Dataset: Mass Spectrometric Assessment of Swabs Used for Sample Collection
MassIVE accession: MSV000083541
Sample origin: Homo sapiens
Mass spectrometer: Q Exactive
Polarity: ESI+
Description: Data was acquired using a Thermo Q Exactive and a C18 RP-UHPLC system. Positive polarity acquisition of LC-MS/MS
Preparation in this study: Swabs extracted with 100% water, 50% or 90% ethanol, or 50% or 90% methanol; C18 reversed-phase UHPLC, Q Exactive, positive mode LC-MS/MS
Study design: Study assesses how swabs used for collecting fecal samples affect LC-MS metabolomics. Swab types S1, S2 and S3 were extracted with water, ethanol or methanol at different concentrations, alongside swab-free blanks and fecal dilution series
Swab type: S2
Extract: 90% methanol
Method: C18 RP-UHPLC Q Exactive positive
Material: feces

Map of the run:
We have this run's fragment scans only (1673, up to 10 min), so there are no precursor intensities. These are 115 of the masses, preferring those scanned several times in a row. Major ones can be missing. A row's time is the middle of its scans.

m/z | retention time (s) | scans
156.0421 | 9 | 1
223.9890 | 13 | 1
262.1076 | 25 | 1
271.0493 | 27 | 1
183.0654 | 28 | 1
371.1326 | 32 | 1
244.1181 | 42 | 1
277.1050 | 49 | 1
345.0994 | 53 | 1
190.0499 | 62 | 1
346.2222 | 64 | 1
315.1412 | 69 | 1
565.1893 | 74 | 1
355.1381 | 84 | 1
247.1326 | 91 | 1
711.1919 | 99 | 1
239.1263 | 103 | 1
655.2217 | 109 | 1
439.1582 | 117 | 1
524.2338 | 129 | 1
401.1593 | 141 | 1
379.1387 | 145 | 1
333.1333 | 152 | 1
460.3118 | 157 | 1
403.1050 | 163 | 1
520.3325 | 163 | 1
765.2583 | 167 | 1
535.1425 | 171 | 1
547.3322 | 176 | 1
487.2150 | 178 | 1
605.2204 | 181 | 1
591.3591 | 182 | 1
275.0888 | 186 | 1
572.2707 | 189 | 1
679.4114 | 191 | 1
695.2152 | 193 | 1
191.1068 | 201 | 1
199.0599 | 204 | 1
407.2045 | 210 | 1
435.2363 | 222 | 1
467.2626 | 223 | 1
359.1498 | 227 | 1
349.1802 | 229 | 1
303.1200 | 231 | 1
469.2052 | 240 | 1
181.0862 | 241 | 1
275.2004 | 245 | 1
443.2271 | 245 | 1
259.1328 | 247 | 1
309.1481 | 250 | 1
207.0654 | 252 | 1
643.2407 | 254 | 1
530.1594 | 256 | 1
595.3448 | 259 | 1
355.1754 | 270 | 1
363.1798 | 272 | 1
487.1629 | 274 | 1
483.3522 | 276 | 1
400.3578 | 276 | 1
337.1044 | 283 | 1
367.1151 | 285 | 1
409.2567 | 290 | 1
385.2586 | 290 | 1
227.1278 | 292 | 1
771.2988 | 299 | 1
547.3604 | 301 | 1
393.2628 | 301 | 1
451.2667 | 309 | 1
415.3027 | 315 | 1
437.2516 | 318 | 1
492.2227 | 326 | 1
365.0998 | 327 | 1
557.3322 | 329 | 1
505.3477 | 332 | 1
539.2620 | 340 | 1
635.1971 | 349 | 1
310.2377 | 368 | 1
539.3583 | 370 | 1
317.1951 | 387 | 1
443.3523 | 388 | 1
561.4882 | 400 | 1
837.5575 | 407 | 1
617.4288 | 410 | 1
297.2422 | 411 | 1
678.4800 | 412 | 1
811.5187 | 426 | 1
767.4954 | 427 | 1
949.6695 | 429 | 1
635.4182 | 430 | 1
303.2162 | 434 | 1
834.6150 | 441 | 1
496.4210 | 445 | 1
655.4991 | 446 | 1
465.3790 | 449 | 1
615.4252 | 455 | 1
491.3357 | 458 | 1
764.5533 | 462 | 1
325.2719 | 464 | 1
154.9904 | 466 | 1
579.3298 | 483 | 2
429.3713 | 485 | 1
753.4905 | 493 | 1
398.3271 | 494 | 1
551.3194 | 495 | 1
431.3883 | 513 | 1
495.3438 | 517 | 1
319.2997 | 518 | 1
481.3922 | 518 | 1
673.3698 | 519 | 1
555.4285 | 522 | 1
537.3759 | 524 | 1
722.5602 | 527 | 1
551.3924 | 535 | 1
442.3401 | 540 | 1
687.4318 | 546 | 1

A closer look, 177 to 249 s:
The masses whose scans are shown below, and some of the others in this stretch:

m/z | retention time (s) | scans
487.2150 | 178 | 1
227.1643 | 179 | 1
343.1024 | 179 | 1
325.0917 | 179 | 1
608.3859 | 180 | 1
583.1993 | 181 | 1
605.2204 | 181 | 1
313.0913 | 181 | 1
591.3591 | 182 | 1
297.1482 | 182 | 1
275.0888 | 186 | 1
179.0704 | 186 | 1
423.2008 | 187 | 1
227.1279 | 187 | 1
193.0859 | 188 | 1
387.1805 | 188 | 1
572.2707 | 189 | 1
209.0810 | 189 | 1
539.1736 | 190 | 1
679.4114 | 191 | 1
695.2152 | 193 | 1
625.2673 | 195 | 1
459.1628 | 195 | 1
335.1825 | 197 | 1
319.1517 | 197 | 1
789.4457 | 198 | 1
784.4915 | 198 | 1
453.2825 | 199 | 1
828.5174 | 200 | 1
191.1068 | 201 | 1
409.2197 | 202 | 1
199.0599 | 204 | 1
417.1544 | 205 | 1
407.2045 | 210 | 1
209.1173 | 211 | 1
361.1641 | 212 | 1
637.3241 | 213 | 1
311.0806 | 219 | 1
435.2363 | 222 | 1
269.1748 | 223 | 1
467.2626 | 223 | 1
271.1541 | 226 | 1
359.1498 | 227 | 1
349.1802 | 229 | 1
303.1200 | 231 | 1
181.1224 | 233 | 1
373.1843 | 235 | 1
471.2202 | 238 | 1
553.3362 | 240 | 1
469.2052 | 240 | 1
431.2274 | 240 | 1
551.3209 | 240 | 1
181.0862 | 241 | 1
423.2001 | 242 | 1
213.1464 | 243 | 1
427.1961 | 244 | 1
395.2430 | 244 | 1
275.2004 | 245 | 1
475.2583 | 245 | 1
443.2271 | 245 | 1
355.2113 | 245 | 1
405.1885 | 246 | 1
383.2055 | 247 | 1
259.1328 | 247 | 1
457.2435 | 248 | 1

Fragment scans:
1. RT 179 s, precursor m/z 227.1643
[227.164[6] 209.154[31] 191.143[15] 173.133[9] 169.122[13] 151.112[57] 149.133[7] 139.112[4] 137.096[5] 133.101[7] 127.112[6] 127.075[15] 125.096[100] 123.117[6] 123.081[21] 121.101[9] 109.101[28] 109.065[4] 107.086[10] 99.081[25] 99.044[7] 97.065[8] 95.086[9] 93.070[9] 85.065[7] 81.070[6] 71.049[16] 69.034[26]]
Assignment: Likely formula C13H22O3 ([M+H]+, ion C13H23O3+). (p = 0.96).
Annotated peaks: 69.034 C4H5O+ (C9H18O2 lost); 71.049 C4H7O+ (C9H16O2 lost); 81.070 C6H9+ (C7H14O3 lost); 85.065 C5H9O+ (C8H14O2 lost); 93.070 C7H9+ (C6H14O3 lost); 95.086 C7H11+ (C6H12O3 lost); 97.065 C6H9O+ (C7H14O2 lost); 99.044 C5H7O2+ (C8H16O lost); 99.081 C6H11O+ (C7H12O2 lost); 107.086 C8H11+ (C5H12O3 lost); 109.065 C7H9O+ (C6H14O2 lost); 109.101 C8H13+ (C5H10O3 lost); 121.101 C9H13+ (C4H10O3 lost); 123.081 C8H11O+ (C5H12O2 lost); 123.117 C9H15+ (C4H8O3 lost); 125.096 C8H13O+ (C5H10O2 lost); 127.075 C7H11O2+ (C6H12O lost); 127.112 C8H15O+ (C5H8O2 lost); 133.101 C10H13+; 137.096 C9H13O+ (C4H10O2 lost); 149.133 C11H17+ (C2H6O3 lost); 151.112 C10H15O+ (C3H8O2 lost); 169.122 C10H17O2+ (C3H6O lost); 173.133 C13H17+ (3 H2O lost); 191.143 C13H19O+ (2 H2O lost); 209.154 C13H21O2+ (H2O lost); 227.164 C13H23O3+ (precursor)

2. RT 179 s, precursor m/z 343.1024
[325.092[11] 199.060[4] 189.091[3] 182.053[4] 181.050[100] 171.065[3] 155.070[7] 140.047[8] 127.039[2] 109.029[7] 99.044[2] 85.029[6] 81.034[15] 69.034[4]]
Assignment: [M+H-H2O]+ of C15H20O10; a weak lead is COc1cc(C(=O)OCC2OC(O)C(O)C(O)C2O)cc(OC)c1O or something close to it. (p = 0.52).
Annotated peaks: 69.034 C4H5O+; 81.034 C5H5O+; 85.029 C4H5O2+; 109.029 C6H5O2+; 155.070 C8H11O3+ (C7H8O6 lost); 181.050 C9H9O4+ (C6H10O5 lost); 325.092 C15H17O8+ (H2O lost)
Possible structures for C15H20O10 [M+H-H2O]+ (probability): COc1cc(C(=O)OCC2OC(O)C(O)C(O)C2O)cc(OC)c1O (41%); Benzoic acid + 1O, 2MeO, O-Hex, COc1cc(C(=O)OC2OC(CO)C(O)C(O)C2O)cc(OC)c1O (5%); not listed (54%)

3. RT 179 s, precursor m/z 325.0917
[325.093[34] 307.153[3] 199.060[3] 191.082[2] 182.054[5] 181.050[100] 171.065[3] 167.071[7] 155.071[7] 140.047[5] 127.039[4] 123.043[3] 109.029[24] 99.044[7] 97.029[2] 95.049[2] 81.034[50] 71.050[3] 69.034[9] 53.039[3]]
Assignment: Elutes with scan 2, and the two masses fit one molecule, C15H20O10, as [M+H-H2O]+ there and [M+H-2H2O]+ here. The ion is then C15H17O8+.
Annotated peaks: 69.034 C4H5O+; 81.034 C5H5O+; 99.044 C5H7O2+; 109.029 C6H5O2+; 155.071 C8H11O3+ (C7H6O5 lost); 167.071 C9H11O3+ (C6H6O5 lost); 181.050 C9H9O4+ (C6H8O4 lost); 325.093 C15H17O8+ (precursor)
Possible structures for C15H20O10 [M+H-2H2O]+ (probability): COc1cc(C(=O)OCC2OC(O)C(O)C(O)C2O)cc(OC)c1O (28%); not listed (72%)

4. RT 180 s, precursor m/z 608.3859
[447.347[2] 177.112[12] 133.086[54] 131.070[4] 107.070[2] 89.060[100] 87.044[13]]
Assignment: Tentative: HO-PEG13-OH (C26H54O14, [M+NH4]+), OCCOCCOCCOCCOCCOCCOCCOCCOCCOCCOCCOCCOCCO, or a close isomer.
Annotated peaks: 87.044 C4H7O2+; 89.060 C4H9O2+; 133.086 C6H13O3+; 177.112 C8H17O4+

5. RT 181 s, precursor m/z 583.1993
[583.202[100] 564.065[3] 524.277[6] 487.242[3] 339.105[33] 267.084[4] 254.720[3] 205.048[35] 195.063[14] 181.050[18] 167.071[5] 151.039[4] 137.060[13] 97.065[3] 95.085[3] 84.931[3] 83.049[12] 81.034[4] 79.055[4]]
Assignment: The ion is C25H36NaO14+. (p = 0.90).
Annotated peaks: 79.055 C6H7+; 81.034 C5H5O+; 83.049 C5H7O+; 95.085 C7H11+; 97.065 C6H9O+; 137.060 C8H9O2+; 151.039 C8H7O3+; 167.071 C9H11O3+; 181.050 C9H9O4+; 195.063 C8H12NaO4+; 205.048 C9H10NaO4+; 267.084 C11H16NaO6+; 339.105 C14H20NaO8+; 583.202 C25H36NaO14+ (precursor)

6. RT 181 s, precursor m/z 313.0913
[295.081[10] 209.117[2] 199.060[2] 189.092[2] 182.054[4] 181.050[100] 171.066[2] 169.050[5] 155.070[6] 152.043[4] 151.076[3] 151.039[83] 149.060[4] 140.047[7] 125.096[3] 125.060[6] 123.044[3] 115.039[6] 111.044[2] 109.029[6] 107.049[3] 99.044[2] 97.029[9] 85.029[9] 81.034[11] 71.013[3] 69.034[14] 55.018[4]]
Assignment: The ion is C14H17O8+. (p = 0.98).
Annotated peaks: 55.018 C3H3O+; 69.034 C4H5O+; 81.034 C5H5O+; 85.029 C4H5O2+; 97.029 C5H5O2+; 109.029 C6H5O2+; 115.039 C5H7O3+ (C9H10O5 lost); 125.060 C7H9O2+ (C7H8O6 lost); 149.060 C9H9O2+ (C5H8O6 lost); 151.039 C8H7O3+ (C6H10O5 lost); 155.070 C8H11O3+ (C6H6O5 lost); 169.050 C8H9O4+ (C6H8O4 lost); 181.050 C9H9O4+ (C5H8O4 lost); 295.081 C14H15O7+ (H2O lost)

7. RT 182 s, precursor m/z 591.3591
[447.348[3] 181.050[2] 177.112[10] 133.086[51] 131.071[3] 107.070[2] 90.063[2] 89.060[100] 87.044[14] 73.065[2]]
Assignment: Appears at about the same time as scan 4, and the two masses fit one molecule, C26H54O14, as [M+NH4]+ there and [M+H]+ here. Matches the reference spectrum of HO-PEG13-OH. Formula C26H54O14, ion [M+H]+, structure O(CCOCCOCCOCCO)CCOCCOCCOCCOCCOCCOCCOCCOCCO.
Annotated peaks: 87.044 C4H7O2+; 89.060 C4H9O2+; 131.071 C6H11O3+; 133.086 C6H13O3+; 177.112 C8H17O4+

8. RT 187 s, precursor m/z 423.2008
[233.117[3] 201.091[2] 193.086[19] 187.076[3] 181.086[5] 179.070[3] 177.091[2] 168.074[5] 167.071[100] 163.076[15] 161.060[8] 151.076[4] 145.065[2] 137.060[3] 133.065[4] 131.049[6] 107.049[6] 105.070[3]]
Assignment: Tentatively 5,5'-Dimethoxysecoisolariciresinol, COc1cc(CC(CO)C(CO)Cc2cc(OC)c(O)c(OC)c2)cc(OC)c1O (C22H30O8, [M+H]+). (p = 0.56). Class: Dibenzylbutane lignans.
Annotated peaks: 107.049 C7H7O+; 131.049 C9H7O+; 133.065 C9H9O+; 161.060 C10H9O2+; 163.076 C10H11O2+; 167.071 C9H11O3+; 181.086 C10H13O3+; 193.086 C11H13O3+
Possible structures for C22H30O8 [M+H]+ (probability): 5,5'-Dimethoxysecoisolariciresinol, COc1cc(CC(CO)C(CO)Cc2cc(OC)c(O)c(OC)c2)cc(OC)c1O (56%); COc1cc(CC(O)C(O)CC(O)CCc2cc(OC)c(O)c(OC)c2)ccc1O (4%); not listed (40%)

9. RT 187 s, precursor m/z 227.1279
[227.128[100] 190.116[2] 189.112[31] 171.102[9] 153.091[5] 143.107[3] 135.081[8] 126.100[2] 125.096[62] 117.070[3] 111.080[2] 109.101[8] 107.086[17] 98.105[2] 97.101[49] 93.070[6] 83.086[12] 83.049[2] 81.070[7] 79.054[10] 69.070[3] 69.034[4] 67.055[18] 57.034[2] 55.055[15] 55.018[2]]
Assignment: The ion is C12H19O4+. Possibly formed in the source. (p = 1.00).
Annotated peaks: 55.055 C4H7+ (C8H12O4 lost); 67.055 C5H7+ (C7H12O4 lost); 69.034 C4H5O+ (C8H14O3 lost); 69.070 C5H9+ (C7H10O4 lost); 79.054 C6H7+ (C6H12O4 lost); 81.070 C6H9+ (C6H10O4 lost); 83.086 C6H11+ (C6H8O4 lost); 93.070 C7H9+ (C5H10O4 lost); 97.101 C7H13+ (C5H6O4 lost); 107.086 C8H11+ (C4H8O4 lost); 109.101 C8H13+ (C4H6O4 lost); 117.070 C9H9+; 125.096 C8H13O+ (C4H6O3 lost); 135.081 C9H11O+ (C3H8O3 lost); 143.107 C8H15O2+ (C4H4O2 lost); 153.091 C9H13O2+ (C3H6O2 lost); 171.102 C9H15O3+ (C3H4O lost); 189.112 C9H17O4+ (C3H2 lost); 227.128 C12H19O4+ (precursor)

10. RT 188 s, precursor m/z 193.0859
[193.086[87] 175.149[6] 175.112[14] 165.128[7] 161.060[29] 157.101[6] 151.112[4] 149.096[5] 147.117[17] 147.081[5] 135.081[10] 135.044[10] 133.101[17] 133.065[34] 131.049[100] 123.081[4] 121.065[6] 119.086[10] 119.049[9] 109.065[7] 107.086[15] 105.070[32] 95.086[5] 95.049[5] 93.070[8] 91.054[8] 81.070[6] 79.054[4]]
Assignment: The ion is C11H13O3+. (p = 1.00).
Annotated peaks: 79.054 C6H7+ (C5H6O3 lost); 81.070 C6H9+ (C5H4O3 lost); 91.054 C7H7+ (C4H6O3 lost); 93.070 C7H9+ (C4H4O3 lost); 95.049 C6H7O+ (C5H6O2 lost); 95.086 C7H11+ (C4H2O3 lost); 105.070 C8H9+ (C3H4O3 lost); 107.086 C8H11+ (C3H2O3 lost); 109.065 C7H9O+ (C4H4O2 lost); 119.049 C8H7O+ (C3H6O2 lost); 119.086 C9H11+ (C2H2O3 lost); 121.065 C8H9O+ (C3H4O2 lost); 123.081 C8H11O+ (C3H2O2 lost); 131.049 C9H7O+ (C2H6O2 lost); 133.065 C9H9O+ (C2H4O2 lost); 135.044 C8H7O2+ (C3H6O lost); 135.081 C9H11O+ (C2H2O2 lost); 147.081 C10H11O+ (CH2O2 lost); 149.096 C10H13O+ (CO2 lost); 161.060 C10H9O2+ (CH4O lost); 193.086 C11H13O3+ (precursor)

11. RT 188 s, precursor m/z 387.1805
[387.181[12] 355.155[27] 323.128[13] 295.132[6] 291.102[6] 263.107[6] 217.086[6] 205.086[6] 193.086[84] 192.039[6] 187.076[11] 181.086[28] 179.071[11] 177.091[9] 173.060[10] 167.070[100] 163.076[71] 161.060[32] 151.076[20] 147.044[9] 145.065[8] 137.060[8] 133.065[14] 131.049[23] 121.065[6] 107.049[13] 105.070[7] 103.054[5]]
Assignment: Comes out with scan 8, and the two masses fit one molecule, C22H30O8, as [M+H]+ there and [M+H-2H2O]+ here. So this ion is probably C22H27O6+.
Annotated peaks: 103.054 C8H7+; 105.070 C8H9+; 107.049 C7H7O+; 121.065 C8H9O+; 131.049 C9H7O+; 133.065 C9H9O+; 137.060 C8H9O2+; 145.065 C10H9O+; 147.044 C9H7O2+; 151.076 C9H11O2+; 161.060 C10H9O2+; 163.076 C10H11O2+; 167.070 C9H11O3+; 173.060 C11H9O2+; 177.091 C11H13O2+; 179.071 C10H11O3+; 181.086 C10H13O3+; 187.076 C12H11O2+; 193.086 C11H13O3+ (C11H14O3 lost); 205.086 C12H13O3+ (C10H14O3 lost); 217.086 C13H13O3+ (C9H14O3 lost); 291.102 C19H15O3+; 295.132 C19H19O3+ (C3H8O3 lost); 323.128 C20H19O4+; 355.155 C21H23O5+ (CH4O lost); 387.181 C22H27O6+ (precursor)
Possible structures for C22H28O7 [M+H-H2O]+ (probability): COCC=Cc1ccc(OC(CO)Cc2cc(OC)c(O)c(OC)c2)c(OC)c1 (in silico) (12%); COCC=Cc1ccc(OC(COC)C(O)c2ccc(O)c(OC)c2)c(OC)c1 (8%); not listed (80%)

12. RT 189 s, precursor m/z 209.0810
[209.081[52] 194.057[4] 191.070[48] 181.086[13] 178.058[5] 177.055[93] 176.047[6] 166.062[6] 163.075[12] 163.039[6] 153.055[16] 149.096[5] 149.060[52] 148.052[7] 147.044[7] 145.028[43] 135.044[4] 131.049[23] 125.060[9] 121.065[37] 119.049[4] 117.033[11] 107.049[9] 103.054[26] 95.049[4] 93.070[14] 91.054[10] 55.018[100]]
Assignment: [M+H]+, C11H12O4, COc1cc(C=CC=O)cc(OC)c1O, Sinapaldehyde [level 2]. Belongs to Benzenoids / Phenols.
Annotated peaks: 55.018 C3H3O+ (C8H10O3 lost); 91.054 C7H7+ benzyl/tropylium; 93.070 C7H9+ (C4H4O4 lost); 103.054 C8H7+ (C3H6O4 lost); 107.049 C7H7O+ (C4H6O3 lost); 117.033 C8H5O+ (C3H8O3 lost); 119.049 C8H7O+ (C3H6O3 lost); 121.065 C8H9O+ (C3H4O3 lost); 131.049 C9H7O+ (C2H6O3 lost); 145.028 C9H5O2+; 147.044 C9H7O2+ coumaroyl acylium; 149.060 C9H9O2+ (C2H4O2 lost); 153.055 C8H9O3+ (C3H4O lost); 177.055 C10H9O3+ feruloyl acylium; 191.070 C11H11O3+ (H2O lost); 209.081 C11H13O4+ (precursor)

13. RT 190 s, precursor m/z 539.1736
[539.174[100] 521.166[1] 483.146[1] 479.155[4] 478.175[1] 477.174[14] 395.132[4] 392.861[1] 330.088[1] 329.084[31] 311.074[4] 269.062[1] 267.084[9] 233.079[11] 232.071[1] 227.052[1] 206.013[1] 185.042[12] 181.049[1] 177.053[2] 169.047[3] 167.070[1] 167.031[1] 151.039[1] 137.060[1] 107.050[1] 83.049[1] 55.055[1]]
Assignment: Likely formula C23H32O13 ([M+Na]+, ion C23H32NaO13+). (p = 0.99). Class: Saccharolipids.
Annotated peaks: 151.039 C8H7O3+; 169.047 C6H10NaO4+; 177.053 C8H10NaO3+; 185.042 C6H10NaO5+; 233.079 C11H14NaO4+; 267.084 C11H16NaO6+; 311.074 C12H16NaO8+; 329.084 C12H18NaO9+; 395.132 C17H24NaO9+ (C6H8O4 lost); 477.174 C22H30NaO10+ (CH2O3 lost); 479.155 C23H27O11+; 521.166 C23H30NaO12+ (H2O lost); 539.174 C23H32NaO13+ (precursor)
Possible structures for C23H32O13 [M+Na]+ (probability): COc1cc(C=CCO)cc(OC)c1OC1OC(COC(=O)CC(C)(O)CC(=O)O)C(O)C(O)C1O (44%); COC(=O)CCc1ccc(OC)cc1OC1OC(COC(=O)CC(C)(O)CC(=O)O)C(O)C(O)C1O (5%); not listed (51%)

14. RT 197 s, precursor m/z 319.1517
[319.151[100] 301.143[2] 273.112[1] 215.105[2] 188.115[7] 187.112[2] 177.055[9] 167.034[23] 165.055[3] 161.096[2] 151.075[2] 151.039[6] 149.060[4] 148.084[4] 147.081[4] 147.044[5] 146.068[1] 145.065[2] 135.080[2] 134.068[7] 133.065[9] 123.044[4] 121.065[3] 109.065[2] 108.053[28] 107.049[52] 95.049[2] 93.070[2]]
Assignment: Ion formula probably C16H24NaO5+. This scan alone may not settle the call. (p = 0.80).
Annotated peaks: 107.049 C7H7O+; 109.065 C7H9O+; 121.065 C8H9O+ (C8H15NaO4 lost); 123.044 C7H7O2+ (C9H17NaO3 lost); 133.065 C9H9O+ (C7H15NaO4 lost); 135.080 C9H11O+ (C7H13NaO4 lost); 145.065 C10H9O+; 147.044 C9H7O2+; 147.081 C10H11O+ (C6H13NaO4 lost); 149.060 C9H9O2+ (C7H15NaO3 lost); 151.039 C8H7O3+ (C8H17NaO2 lost); 151.075 C9H11O2+ (C7H13NaO3 lost); 161.096 C11H13O+ (C5H11NaO4 lost); 165.055 C9H9O3+ (C7H15NaO2 lost); 167.034 C8H7O4+ (C8H17NaO lost); 177.055 C10H9O3+; 187.112 C13H15O+; 215.105 C12H16NaO2+ (C4H8O3 lost); 301.143 C16H22NaO4+ (H2O lost); 319.151 C16H24NaO5+ (precursor)

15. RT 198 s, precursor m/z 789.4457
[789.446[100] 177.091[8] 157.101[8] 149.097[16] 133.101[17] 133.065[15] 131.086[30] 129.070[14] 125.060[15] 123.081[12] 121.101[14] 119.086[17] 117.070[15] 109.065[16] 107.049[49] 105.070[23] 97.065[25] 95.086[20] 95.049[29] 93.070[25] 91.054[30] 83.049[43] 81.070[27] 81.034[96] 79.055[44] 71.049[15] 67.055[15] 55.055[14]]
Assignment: Likely HO-PEG17-OH, OCCOCCOCCOCCOCCOCCOCCOCCOCCOCCOCCOCCOCCOCCOCCOCCOCCO (C34H70O18, [M+Na]+). Another ion of the same compound would help confirm this. (p = 0.73).
Annotated peaks: 55.055 C4H7+; 67.055 C5H7+; 71.049 C4H7O+; 79.055 C6H7+; 81.034 C5H5O+; 81.070 C6H9+; 83.049 C5H7O+; 91.054 C7H7+; 93.070 C7H9+; 95.049 C6H7O+; 95.086 C7H11+; 97.065 C6H9O+; 105.070 C8H9+; 107.049 C7H7O+; 109.065 C7H9O+; 117.070 C9H9+; 119.086 C9H11+; 121.101 C9H13+; 123.081 C8H11O+; 125.060 C7H9O2+; 129.070 C10H9+; 131.086 C10H11+; 133.065 C9H9O+; 133.101 C10H13+; 149.097 C10H13O+; 157.101 C12H13+; 177.091 C11H13O2+; 789.446 C34H70NaO18+ (precursor)

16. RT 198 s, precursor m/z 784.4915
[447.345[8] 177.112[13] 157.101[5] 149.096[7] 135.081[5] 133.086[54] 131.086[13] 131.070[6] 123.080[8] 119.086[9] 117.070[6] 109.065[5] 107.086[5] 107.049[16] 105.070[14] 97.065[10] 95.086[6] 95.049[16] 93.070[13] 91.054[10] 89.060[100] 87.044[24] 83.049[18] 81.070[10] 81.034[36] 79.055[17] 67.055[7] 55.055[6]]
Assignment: Comes out with scan 15, and the two masses fit one molecule, C34H70O18, as [M+Na]+ there and [M+NH4]+ here. Likely HO-PEG17-OH, OCCOCCOCCOCCOCCOCCOCCOCCOCCOCCOCCOCCOCCOCCOCCOCCOCCO (C34H70O18, [M+NH4]+). This scan alone may not settle the call. (p = 0.73).
Annotated peaks: 55.055 C4H7+; 67.055 C5H7+; 79.055 C6H7+; 81.034 C5H5O+; 81.070 C6H9+; 83.049 C5H7O+; 87.044 C4H7O2+; 89.060 C4H9O2+; 91.054 C7H7+; 93.070 C7H9+; 95.049 C6H7O+; 95.086 C7H11+; 97.065 C6H9O+; 105.070 C8H9+; 107.049 C7H7O+; 107.086 C8H11+; 109.065 C7H9O+; 117.070 C9H9+; 119.086 C9H11+; 123.080 C8H11O+; 131.070 C6H11O3+; 131.086 C10H11+; 133.086 C6H13O3+; 135.081 C9H11O+; 149.096 C10H13O+; 157.101 C12H13+; 177.112 C8H17O4+
Possible structures for C34H70O18 [M+NH4]+ (probability): HO-PEG17-OH, OCCOCCOCCOCCOCCOCCOCCOCCOCCOCCOCCOCCOCCOCCOCCOCCOCCO (73%); not listed (27%)

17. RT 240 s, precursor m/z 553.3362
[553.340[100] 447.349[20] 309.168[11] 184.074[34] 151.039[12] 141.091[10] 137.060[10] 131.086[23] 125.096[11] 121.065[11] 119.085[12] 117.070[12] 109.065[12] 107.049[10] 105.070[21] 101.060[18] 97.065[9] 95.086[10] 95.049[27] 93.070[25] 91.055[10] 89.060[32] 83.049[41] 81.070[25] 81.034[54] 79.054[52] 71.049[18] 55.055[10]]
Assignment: Tentative formulas, best first: C30H49O9+, score 0.88. Assuming C30H49O9+: assigned product ions: 447.349 C28H47O4+, 151.039 C8H7O3+, 141.091 C8H13O2+, 137.060 C8H9O2+, 131.086 C10H11+, 125.096 C8H13O+, 121.065 C8H9O+, 119.085 C9H11+, 117.070 C9H9+, 109.065 C7H9O+, 107.049 C7H7O+, 105.070 C8H9+, 101.060 C5H9O2+, 97.065 C6H9O+, 95.086 C7H11+, 95.049 C6H7O+, 93.070 C7H9+, 91.055 C7H7+, 89.060 C4H9O2+, 83.049 C5H7O+, 81.070 C6H9+, 81.034 C5H5O+, 79.054 C6H7+, 71.049 C4H7O+, 55.055 C4H7+. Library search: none.

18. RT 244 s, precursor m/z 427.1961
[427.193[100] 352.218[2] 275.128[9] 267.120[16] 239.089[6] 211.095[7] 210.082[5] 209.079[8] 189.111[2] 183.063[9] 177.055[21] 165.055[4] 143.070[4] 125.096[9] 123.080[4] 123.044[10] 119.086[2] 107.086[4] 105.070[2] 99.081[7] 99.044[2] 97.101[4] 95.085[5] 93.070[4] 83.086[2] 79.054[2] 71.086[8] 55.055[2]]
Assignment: Ion formula probably C19H32NaO9+. This scan alone may not settle the call. (p = 0.59).
Annotated peaks: 55.055 C4H7+; 71.086 C5H11+; 79.054 C6H7+; 83.086 C6H11+; 93.070 C7H9+; 95.085 C7H11+; 97.101 C7H13+; 99.044 C5H7O2+; 99.081 C6H11O+; 105.070 C8H9+; 107.086 C8H11+; 119.086 C9H11+; 123.044 C7H7O2+; 123.080 C8H11O+; 125.096 C8H13O+; 143.070 C7H11O3+; 165.055 C9H9O3+; 177.055 C10H9O3+; 183.063 C7H12NaO4+; 189.111 C9H17O4+; 209.079 C9H14NaO4+; 211.095 C9H16NaO4+; 239.089 C10H16NaO5+ (C9H16O4 lost); 267.120 C12H20NaO5+ (C7H12O4 lost); 275.128 C16H19O4+; 427.193 C19H32NaO9+ (precursor)

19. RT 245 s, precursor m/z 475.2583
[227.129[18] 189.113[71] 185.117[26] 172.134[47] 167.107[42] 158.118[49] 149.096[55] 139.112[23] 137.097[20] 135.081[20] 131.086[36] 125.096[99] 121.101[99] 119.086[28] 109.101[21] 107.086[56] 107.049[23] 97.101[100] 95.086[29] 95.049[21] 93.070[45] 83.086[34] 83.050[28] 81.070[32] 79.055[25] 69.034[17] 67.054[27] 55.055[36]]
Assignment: Fragments with one fitting formula: 172.134 C9H18NO2+, 158.118 C8H16NO2+, 149.096 C10H13O+, 139.112 C9H15O+, 137.097 C9H13O+, 135.081 C9H11O+, 131.086 C10H11+, 125.096 C8H13O+, 121.101 C9H13+, 119.086 C9H11+, 109.101 C8H13+, 107.086 C8H11+, 107.049 C7H7O+, 97.101 C7H13+, 95.086 C7H11+, 95.049 C6H7O+, 93.070 C7H9+, 83.086 C6H11+, 83.050 C5H7O+, 81.070 C6H9+, 79.055 C6H7+, 69.034 C4H5O+, 67.054 C5H7+, 55.055 C4H7+. Tentative formulas, best first: C29H35N2O4+, score 0.13. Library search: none.

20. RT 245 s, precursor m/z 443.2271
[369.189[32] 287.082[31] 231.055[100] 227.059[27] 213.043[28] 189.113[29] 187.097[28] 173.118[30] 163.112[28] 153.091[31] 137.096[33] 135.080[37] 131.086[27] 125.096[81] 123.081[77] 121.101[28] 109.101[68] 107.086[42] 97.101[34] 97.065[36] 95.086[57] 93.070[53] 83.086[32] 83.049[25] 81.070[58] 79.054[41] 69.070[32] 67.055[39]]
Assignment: Ion formula probably C20H36NaO9+. Another ion of the same compound would help confirm this. (p = 0.61).
Annotated peaks: 67.055 C5H7+; 69.070 C5H9+; 79.054 C6H7+; 81.070 C6H9+; 83.049 C5H7O+; 83.086 C6H11+; 93.070 C7H9+; 95.086 C7H11+; 97.065 C6H9O+; 97.101 C7H13+; 107.086 C8H11+; 109.101 C8H13+; 121.101 C9H13+; 123.081 C8H11O+; 125.096 C8H13O+; 131.086 C10H11+; 135.080 C9H11O+; 137.096 C9H13O+; 153.091 C9H13O2+; 163.112 C11H15O+; 173.118 C9H17O3+; 187.097 C9H15O4+; 189.113 C9H17O4+; 369.189 C17H30NaO7+ (C3H6O2 lost)

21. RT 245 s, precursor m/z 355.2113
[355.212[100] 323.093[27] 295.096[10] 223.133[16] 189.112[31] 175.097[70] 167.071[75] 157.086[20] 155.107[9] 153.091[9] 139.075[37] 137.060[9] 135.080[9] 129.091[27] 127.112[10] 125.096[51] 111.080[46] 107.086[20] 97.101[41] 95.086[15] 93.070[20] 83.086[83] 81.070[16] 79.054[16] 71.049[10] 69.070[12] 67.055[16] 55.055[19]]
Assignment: Ion formula probably C19H31O6+. (p = 0.88).
Annotated peaks: 55.055 C4H7+; 67.055 C5H7+; 69.070 C5H9+; 71.049 C4H7O+; 79.054 C6H7+; 81.070 C6H9+; 83.086 C6H11+; 93.070 C7H9+; 95.086 C7H11+; 97.101 C7H13+; 107.086 C8H11+; 111.080 C7H11O+; 125.096 C8H13O+; 127.112 C8H15O+; 129.091 C7H13O2+; 135.080 C9H11O+; 137.060 C8H9O2+; 139.075 C8H11O2+; 153.091 C9H13O2+; 155.107 C9H15O2+; 157.086 C8H13O3+ (C11H18O3 lost); 167.071 C9H11O3+ (C10H20O3 lost); 175.097 C8H15O4+ (C11H16O2 lost); 189.112 C9H17O4+ (C10H14O2 lost); 223.133 C13H19O3+ (C6H12O3 lost); 355.212 C19H31O6+ (precursor)

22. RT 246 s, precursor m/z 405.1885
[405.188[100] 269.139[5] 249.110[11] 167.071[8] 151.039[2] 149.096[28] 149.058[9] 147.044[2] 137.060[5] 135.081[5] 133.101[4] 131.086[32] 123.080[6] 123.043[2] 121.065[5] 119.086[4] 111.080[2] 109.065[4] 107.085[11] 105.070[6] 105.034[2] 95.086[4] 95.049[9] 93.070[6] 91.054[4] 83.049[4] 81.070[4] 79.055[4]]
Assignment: Likely formula C20H30O7 ([M+Na]+, ion C20H30NaO7+). This scan alone may not settle the call. (p = 0.88).
Annotated peaks: 79.055 C6H7+; 81.070 C6H9+; 83.049 C5H7O+; 91.054 C7H7+; 93.070 C7H9+; 95.049 C6H7O+; 95.086 C7H11+; 105.034 C7H5O+; 105.070 C8H9+; 107.085 C8H11+; 109.065 C7H9O+; 111.080 C7H11O+; 119.086 C9H11+; 121.065 C8H9O+; 123.043 C7H7O2+; 123.080 C8H11O+; 131.086 C10H11+; 133.101 C10H13+; 135.081 C9H11O+; 137.060 C8H9O2+; 147.044 C9H7O2+; 149.058 C7H10NaO2+; 149.096 C10H13O+; 151.039 C8H7O3+; 167.071 C9H11O3+; 249.110 C12H18NaO4+ (C8H12O3 lost); 269.139 C14H21O5+ (C6H9NaO2 lost); 405.188 C20H30NaO7+ (precursor)

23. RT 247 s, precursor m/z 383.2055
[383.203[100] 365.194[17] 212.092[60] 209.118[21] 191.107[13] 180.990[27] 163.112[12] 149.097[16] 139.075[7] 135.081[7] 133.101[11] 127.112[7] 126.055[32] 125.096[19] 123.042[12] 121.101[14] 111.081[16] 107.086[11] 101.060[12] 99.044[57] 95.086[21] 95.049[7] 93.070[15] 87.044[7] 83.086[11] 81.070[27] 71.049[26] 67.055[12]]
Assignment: Appears at about the same time as scan 22, and the two masses fit one molecule, C20H30O7, as [M+Na]+ there and [M+H]+ here. Going by this scan only: Mass differences fit H2O to 365.194. Fragments with one fitting formula: 163.112 C11H15O+, 149.097 C10H13O+, 135.081 C9H11O+, 133.101 C10H13+, 127.112 C8H15O+, 126.055 C6H8NO2+, 125.096 C8H13O+, 121.101 C9H13+, 111.081 C7H11O+, 107.086 C8H11+, 101.060 C5H9O2+, 99.044 C5H7O2+, 95.086 C7H11+, 95.049 C6H7O+, 93.070 C7H9+, 87.044 C4H7O2+, 83.086 C6H11+, 81.070 C6H9+, 71.049 C4H7O+, 67.055 C5H7+. Tentative formulas, best first: C14H32N4O6P+, score 0.27; C19H28N4NaO3+, score 0.09. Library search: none.

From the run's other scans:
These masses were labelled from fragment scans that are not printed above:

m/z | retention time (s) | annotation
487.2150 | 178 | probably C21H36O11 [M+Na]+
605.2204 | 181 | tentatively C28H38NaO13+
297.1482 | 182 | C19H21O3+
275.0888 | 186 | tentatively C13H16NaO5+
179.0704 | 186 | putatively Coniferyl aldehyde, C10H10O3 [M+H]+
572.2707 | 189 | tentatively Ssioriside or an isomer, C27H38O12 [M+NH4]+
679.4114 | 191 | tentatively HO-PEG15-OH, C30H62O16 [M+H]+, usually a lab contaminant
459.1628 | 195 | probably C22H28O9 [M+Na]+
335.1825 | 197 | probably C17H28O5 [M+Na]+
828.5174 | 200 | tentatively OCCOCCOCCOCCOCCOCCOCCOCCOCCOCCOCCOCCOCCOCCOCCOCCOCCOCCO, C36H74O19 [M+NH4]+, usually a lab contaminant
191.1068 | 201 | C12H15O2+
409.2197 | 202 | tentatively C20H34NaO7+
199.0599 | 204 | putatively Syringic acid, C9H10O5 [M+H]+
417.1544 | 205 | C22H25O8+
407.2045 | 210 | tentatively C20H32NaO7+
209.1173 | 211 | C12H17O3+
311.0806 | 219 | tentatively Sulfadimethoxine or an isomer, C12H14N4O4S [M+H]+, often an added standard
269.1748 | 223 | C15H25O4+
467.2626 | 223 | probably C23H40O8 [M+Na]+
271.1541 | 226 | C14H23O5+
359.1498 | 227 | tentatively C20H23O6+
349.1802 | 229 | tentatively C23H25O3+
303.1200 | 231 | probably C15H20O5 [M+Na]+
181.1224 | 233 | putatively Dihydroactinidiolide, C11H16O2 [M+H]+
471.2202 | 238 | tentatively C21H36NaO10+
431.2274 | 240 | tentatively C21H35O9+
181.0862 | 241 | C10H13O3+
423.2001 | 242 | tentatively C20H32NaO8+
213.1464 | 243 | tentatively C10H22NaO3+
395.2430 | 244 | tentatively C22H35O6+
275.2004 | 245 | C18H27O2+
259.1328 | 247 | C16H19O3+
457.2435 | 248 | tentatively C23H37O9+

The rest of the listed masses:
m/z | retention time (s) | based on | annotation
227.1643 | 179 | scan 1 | probably C13H22O3 [M+H]+
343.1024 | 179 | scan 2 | tentatively COc1cc(C(=O)OCC2OC(O)C(O)C(O)C2O)cc(OC)c1O or an isomer, C15H20O10 [M+H-H2O]+
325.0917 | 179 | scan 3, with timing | probably [M+H-2H2O]+ of the molecule that gives 343.1024 (tentatively COc1cc(C(=O)OCC2OC(O)C(O)C(O)C2O)cc(OC)c1O or an isomer)
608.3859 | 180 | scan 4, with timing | probably [M+NH4]+ of the molecule that gives 591.3591 (putatively HO-PEG13-OH), usually a lab contaminant
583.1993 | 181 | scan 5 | C25H36NaO14+
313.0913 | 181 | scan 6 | C14H17O8+
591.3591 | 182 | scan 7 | putatively HO-PEG13-OH, C26H54O14 [M+H]+, usually a lab contaminant
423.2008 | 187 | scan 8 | tentatively 5,5'-Dimethoxysecoisolariciresinol, C22H30O8 [M+H]+
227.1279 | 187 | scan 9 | C12H19O4+
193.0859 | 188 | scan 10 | C11H13O3+
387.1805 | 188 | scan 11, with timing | probably [M+H-2H2O]+ of the molecule that gives 423.2008 (tentatively 5,5'-Dimethoxysecoisolariciresinol)
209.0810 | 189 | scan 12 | putatively Sinapaldehyde, C11H12O4 [M+H]+
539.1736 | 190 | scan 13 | probably C23H32O13 [M+Na]+
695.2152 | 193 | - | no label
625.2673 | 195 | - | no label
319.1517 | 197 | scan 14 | tentatively C16H24NaO5+
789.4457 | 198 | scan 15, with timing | probably [M+Na]+ of the molecule that gives 784.4915 (likely HO-PEG17-OH), usually a lab contaminant
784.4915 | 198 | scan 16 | likely HO-PEG17-OH, C34H70O18 [M+NH4]+, usually a lab contaminant
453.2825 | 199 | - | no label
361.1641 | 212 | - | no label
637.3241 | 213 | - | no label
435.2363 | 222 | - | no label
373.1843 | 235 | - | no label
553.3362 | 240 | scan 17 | no label
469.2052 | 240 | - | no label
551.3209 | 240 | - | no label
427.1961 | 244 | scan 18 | tentatively C19H32NaO9+
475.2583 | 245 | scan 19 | no label
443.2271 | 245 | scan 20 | tentatively C20H36NaO9+
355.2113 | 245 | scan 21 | tentatively C19H31O6+
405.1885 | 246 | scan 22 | probably C20H30O7 [M+Na]+
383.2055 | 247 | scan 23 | no label

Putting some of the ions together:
- At 179 s, 2 masses probably come from one molecule, tentatively COc1cc(C(=O)OCC2OC(O)C(O)C(O)C2O)cc(OC)c1O or an isomer (C15H20O10): 343.1024 [M+H-H2O]+ and 325.0917 [M+H-2H2O]+.
- At 182 s, 2 masses probably come from one molecule, putatively HO-PEG13-OH (C26H54O14), usually a lab contaminant: 591.3591 [M+H]+ and 608.3859 [M+NH4]+.
- At 187 s, 2 masses probably come from one molecule, tentatively 5,5'-Dimethoxysecoisolariciresinol (C22H30O8): 423.2008 [M+H]+ and 387.1805 [M+H-2H2O]+.
- At 198 s, 2 masses probably come from one molecule, likely HO-PEG17-OH (C34H70O18), usually a lab contaminant: 784.4915 [M+NH4]+ and 789.4457 [M+Na]+.